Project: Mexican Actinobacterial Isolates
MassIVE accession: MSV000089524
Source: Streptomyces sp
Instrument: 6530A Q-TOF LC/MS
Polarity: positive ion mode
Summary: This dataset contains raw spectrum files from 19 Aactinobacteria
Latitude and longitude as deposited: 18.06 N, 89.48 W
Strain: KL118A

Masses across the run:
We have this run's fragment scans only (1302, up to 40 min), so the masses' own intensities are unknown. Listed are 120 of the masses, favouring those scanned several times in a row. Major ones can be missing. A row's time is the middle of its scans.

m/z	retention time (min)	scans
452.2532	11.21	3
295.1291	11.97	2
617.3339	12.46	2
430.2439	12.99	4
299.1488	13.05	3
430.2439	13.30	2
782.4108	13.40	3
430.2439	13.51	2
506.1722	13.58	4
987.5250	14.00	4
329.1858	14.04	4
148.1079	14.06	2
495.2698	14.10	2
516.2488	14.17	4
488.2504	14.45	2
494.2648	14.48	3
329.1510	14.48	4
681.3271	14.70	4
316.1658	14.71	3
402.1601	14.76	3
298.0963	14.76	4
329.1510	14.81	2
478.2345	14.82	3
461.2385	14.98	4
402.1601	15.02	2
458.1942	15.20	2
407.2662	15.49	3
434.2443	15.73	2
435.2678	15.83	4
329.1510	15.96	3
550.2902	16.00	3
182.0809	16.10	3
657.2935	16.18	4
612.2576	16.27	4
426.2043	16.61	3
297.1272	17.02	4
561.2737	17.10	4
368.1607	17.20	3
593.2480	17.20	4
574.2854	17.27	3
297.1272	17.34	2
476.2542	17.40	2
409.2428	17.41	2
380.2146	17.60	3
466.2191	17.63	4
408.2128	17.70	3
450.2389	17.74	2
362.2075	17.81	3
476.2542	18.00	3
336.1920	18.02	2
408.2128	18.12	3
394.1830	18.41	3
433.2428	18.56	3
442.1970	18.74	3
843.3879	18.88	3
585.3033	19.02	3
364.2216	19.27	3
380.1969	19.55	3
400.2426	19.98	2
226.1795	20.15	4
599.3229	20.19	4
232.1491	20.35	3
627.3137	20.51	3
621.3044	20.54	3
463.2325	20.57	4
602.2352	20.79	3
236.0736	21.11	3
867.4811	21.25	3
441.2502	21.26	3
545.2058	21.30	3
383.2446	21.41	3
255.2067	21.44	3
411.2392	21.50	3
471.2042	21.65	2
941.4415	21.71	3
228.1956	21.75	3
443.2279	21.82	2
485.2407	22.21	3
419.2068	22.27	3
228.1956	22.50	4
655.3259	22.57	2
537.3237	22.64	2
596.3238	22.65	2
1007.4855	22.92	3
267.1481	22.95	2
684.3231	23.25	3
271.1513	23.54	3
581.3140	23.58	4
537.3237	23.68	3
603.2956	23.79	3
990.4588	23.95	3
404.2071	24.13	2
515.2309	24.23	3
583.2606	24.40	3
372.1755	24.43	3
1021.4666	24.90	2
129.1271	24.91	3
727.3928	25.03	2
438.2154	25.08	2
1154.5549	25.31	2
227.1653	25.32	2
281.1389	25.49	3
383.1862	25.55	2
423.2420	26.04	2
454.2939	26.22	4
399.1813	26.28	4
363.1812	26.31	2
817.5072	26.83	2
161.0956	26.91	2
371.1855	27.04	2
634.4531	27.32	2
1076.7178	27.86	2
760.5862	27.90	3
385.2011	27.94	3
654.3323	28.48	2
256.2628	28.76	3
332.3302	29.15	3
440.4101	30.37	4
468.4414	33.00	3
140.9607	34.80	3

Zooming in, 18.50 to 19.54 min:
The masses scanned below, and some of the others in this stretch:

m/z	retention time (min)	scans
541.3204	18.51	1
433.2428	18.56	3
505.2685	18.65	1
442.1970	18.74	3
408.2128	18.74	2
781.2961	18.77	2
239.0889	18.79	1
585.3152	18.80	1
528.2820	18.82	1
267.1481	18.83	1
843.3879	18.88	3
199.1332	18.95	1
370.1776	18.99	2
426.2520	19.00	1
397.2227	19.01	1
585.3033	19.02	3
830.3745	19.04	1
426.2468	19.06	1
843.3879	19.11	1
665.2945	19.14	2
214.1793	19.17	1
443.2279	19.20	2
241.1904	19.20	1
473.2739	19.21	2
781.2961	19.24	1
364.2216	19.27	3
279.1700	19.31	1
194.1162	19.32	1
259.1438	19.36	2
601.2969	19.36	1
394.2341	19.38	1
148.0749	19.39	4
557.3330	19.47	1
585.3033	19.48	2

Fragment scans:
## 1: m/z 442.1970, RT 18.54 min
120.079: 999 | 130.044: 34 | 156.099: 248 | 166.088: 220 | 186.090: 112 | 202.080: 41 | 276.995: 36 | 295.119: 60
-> Ion C23H28N3O6+, likely [M+H]+ of C23H27N3O6; structure open. A better scan would help confirm this. Confidence 0.85.
Structure candidates for C23H27N3O6 [M+H]+, most likely first:
- Glu-Phe-Phe, NC(CCC(=O)O)C(=O)NC(Cc1ccccc1)C(=O)NC(Cc1ccccc1)C(=O)O, p=0.05
- NC(CCC(=O)NC(Cc1ccccc1)C(=O)O)C(=O)NC(Cc1ccccc1)C(=O)O (in silico), p=0.04
- NC(CCC(=O)NC(Cc1ccccc1)C(=O)NC(Cc1ccccc1)C(=O)O)C(=O)O (in silico), p=0.03
- none of these, p=0.88

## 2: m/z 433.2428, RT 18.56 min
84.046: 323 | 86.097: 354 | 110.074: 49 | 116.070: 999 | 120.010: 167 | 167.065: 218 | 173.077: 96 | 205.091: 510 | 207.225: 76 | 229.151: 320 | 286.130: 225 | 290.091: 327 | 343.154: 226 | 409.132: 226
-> Low-mass fragments fit 116.070 C5H10NO2+, 86.097 C5H12N+.

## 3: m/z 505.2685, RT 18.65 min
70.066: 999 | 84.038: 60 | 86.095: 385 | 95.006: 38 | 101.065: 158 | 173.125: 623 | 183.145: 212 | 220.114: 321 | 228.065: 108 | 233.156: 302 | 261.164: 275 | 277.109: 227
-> Low-mass fragments fit 86.095 C5H12N+, 70.066 C4H8N+.

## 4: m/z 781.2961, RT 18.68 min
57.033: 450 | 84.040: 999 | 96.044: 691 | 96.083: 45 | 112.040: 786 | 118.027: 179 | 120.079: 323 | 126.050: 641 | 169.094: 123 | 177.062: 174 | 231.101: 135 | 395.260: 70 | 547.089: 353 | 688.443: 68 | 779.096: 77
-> Low-mass fragments fit 112.040 C5H6NO2+, 57.033 C3H5O+.

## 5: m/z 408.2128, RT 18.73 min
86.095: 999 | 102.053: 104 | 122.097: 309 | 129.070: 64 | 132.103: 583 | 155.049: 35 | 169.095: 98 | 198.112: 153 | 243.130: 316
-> Low-mass fragments fit 122.097 C8H12N+, 102.053 C4H8NO2+, 86.095 C5H12N+.

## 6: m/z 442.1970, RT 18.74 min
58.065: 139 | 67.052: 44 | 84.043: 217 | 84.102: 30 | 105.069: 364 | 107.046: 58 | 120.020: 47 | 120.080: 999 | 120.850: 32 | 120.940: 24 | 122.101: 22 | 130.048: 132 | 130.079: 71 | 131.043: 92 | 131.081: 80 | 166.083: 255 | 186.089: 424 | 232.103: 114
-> Ion C23H28N3O6+, likely [M+H]+ of C23H27N3O6; structure open. Confidence 0.99. Class: Carboxylic acids and derivatives.
Structure candidates for C23H27N3O6 [M+H]+, most likely first:
- NC(CCC(=O)NC(Cc1ccccc1)C(=O)O)C(=O)NC(Cc1ccccc1)C(=O)O (in silico), p=0.12
- NC(CCC(=O)NC(Cc1ccccc1)C(=O)NC(Cc1ccccc1)C(=O)O)C(=O)O (in silico), p=0.09
- none of these, p=0.79

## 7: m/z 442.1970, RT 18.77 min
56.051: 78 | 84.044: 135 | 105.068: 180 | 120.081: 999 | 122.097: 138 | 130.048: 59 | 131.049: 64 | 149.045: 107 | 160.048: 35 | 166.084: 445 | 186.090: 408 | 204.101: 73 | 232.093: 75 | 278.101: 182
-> Ion C23H28N3O6+, likely [M+H]+ of C23H27N3O6; structure open. Confidence 0.92. Class: Carboxylic acids and derivatives. A better scan would help confirm this.
Structure candidates for C23H27N3O6 [M+H]+, most likely first:
- NC(CCC(=O)NC(Cc1ccccc1)C(=O)O)C(=O)NC(Cc1ccccc1)C(=O)O (in silico), p=0.11
- NC(CCC(=O)NC(Cc1ccccc1)C(=O)NC(Cc1ccccc1)C(=O)O)C(=O)O (in silico), p=0.08
- none of these, p=0.81

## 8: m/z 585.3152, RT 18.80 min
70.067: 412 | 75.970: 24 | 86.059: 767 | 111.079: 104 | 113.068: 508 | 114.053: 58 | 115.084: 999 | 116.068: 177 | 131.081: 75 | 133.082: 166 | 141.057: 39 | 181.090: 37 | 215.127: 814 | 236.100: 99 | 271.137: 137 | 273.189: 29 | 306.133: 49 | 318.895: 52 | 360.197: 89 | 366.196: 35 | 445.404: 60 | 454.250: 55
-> Low-mass fragments fit 116.068 C5H10NO2+, 115.084 C5H11N2O+, 86.059 C4H8NO+.

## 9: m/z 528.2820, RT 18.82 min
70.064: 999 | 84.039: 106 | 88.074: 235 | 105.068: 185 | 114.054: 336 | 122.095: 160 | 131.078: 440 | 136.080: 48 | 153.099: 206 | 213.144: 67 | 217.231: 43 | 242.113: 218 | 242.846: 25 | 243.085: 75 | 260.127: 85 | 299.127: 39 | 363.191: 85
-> Low-mass fragments fit 88.074 C4H10NO+, 70.064 C4H8N+.

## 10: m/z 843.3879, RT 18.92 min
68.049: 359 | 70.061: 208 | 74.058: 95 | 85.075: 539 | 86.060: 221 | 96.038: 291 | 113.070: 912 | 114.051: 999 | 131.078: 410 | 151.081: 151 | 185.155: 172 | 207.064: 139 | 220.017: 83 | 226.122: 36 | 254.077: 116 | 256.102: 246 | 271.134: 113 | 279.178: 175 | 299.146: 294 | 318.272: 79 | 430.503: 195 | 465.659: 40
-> Low-mass fragments fit 86.060 C4H8NO+, 85.075 C4H9N2+, 74.058 C3H8NO+.

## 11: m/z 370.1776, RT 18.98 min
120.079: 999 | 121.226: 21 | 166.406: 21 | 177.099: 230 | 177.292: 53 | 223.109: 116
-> Assigned product ions: 223.109 C16H15O+, 120.079 C8H10N+. Likely Phe-Gly-Phe, NC(Cc1ccccc1)C(=O)NCC(=O)NC(Cc1ccccc1)C(=O)O or a close isomer (C20H23N3O4, [M+H]+). Confidence 0.75.

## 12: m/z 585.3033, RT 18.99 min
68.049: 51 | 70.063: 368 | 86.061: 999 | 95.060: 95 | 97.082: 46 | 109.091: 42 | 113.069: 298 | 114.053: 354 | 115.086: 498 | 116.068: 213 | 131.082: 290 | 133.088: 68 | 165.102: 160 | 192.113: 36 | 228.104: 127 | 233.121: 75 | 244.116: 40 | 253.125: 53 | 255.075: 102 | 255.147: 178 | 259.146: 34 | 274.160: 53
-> Low-mass fragments fit 115.086 C5H11N2O+, 86.061 C4H8NO+, 70.063 C4H8N+.

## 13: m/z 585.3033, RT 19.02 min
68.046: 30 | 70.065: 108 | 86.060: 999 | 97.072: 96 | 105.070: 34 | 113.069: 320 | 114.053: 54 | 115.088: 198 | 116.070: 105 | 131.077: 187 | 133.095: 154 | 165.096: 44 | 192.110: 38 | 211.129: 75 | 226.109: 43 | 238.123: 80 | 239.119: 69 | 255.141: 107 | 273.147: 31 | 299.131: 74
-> Low-mass fragments fit 133.095 C5H13N2O2+, 116.070 C5H10NO2+, 86.060 C4H8NO+, 70.065 C4H8N+.

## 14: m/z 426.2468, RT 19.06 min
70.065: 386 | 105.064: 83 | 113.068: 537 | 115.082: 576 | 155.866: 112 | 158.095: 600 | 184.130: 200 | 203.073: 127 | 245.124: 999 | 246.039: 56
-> Low-mass fragments fit 105.064 C3H9N2O2+, 70.065 C4H8N+.

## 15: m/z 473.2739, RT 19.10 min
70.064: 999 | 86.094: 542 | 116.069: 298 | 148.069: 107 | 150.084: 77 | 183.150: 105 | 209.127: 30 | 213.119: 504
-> Composition C25H37N4O5+; not identified further. Confidence 0.97.

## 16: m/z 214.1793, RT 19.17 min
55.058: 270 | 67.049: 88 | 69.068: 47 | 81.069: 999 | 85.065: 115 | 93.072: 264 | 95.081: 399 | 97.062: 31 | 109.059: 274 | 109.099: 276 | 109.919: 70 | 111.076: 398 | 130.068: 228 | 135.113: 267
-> Composition C12H24NO2+; not identified further. Some main peaks are unassigned, so the spectrum may be mixed.

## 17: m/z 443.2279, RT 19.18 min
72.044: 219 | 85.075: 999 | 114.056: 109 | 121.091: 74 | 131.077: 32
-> Low-mass fragments fit 114.056 C5H8NO2+, 85.075 C4H9N2+, 72.044 C3H6NO+.

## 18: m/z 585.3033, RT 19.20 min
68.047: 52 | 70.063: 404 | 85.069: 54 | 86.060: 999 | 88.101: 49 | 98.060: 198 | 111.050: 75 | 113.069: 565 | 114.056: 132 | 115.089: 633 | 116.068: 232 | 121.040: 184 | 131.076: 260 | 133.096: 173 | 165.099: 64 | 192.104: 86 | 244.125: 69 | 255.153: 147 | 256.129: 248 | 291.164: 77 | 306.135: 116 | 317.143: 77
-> Low-mass fragments fit 116.068 C5H10NO2+, 114.056 C5H8NO2+, 86.060 C4H8NO+, 70.063 C4H8N+.

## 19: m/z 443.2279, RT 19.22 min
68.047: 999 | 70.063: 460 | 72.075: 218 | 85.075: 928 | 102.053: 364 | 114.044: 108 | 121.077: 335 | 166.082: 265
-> Low-mass fragments fit 102.053 C4H8NO2+, 85.075 C4H9N2+, 70.063 C4H8N+.

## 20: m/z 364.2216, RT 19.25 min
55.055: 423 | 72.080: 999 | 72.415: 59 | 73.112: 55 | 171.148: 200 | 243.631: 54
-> Likely Val-Val-Phe, CC(C)C(N)C(=O)NC(C(=O)NC(Cc1ccccc1)C(=O)O)C(C)C or a close isomer (C19H29N3O4, [M+H]+). Confidence 0.71.

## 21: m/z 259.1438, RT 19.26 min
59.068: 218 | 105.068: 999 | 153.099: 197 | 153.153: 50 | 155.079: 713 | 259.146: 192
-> Best ion formula, uncertain: C15H19N2O2+. Confidence 0.64.
Structure candidates for C15H18N2O2 [M+H]+, most likely first:
- Propoxate, CCCOC(=O)c1cncn1C(C)c1ccccc1, p=0.38
- none of these, p=0.62

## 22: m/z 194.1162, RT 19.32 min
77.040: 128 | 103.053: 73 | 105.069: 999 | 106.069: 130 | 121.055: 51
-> Composition C11H16NO2+; not identified further. Confidence 1.00.

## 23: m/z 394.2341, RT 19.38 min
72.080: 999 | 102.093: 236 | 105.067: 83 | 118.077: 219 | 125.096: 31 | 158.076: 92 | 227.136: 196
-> Tentative formulas, best first: C20H32N3O5+, score 0.09. Low-mass fragments fit 72.080 C4H10N+.

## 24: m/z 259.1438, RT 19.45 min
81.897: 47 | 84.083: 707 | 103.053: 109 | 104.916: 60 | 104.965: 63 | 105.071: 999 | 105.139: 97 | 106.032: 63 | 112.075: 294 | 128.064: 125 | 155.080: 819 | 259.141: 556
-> Ion C15H19N2O2+, likely [M+H]+ of C15H18N2O2; structure open. Confidence 0.88.
Structure candidates for C15H18N2O2 [M+H]+, most likely first:
- Propoxate, CCCOC(=O)c1cncn1C(C)c1ccccc1, p=0.35
- CC(c1ccccc1)N1C(=O)C2CCCNC2C1=O, p=0.03
- none of these, p=0.62

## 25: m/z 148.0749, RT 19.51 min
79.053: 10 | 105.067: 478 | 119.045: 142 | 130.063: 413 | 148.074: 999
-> Composition C9H10NO+; not identified further. A better scan would help confirm this.

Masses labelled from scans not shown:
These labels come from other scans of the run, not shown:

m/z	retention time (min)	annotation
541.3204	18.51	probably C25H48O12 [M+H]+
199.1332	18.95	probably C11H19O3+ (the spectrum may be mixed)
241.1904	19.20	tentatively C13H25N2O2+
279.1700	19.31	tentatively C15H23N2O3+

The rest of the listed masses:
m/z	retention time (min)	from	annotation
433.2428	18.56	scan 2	unassigned
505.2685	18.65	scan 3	unassigned
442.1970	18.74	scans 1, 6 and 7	probably C23H27N3O6 [M+H]+
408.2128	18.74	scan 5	unassigned
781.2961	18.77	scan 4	unassigned
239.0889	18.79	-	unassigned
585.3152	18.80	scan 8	unassigned
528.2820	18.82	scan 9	unassigned
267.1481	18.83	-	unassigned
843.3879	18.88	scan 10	unassigned
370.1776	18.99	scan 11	likely Phe-Gly-Phe or an isomer, C20H23N3O4 [M+H]+
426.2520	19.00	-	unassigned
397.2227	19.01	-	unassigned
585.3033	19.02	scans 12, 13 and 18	unassigned
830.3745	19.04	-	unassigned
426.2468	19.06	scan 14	unassigned
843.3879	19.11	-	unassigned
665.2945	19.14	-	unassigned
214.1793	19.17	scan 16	probably C12H24NO2+ (the spectrum may be mixed)
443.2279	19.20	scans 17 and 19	unassigned
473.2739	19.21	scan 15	C25H37N4O5+
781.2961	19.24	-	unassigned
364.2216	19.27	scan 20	likely Val-Val-Phe or an isomer, C19H29N3O4 [M+H]+
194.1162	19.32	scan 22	C11H16NO2+
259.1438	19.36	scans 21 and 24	probably C15H18N2O2 [M+H]+
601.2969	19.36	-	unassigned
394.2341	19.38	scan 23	unassigned
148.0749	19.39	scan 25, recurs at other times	probably C9H10NO+ (perhaps background, or a peak's tail)
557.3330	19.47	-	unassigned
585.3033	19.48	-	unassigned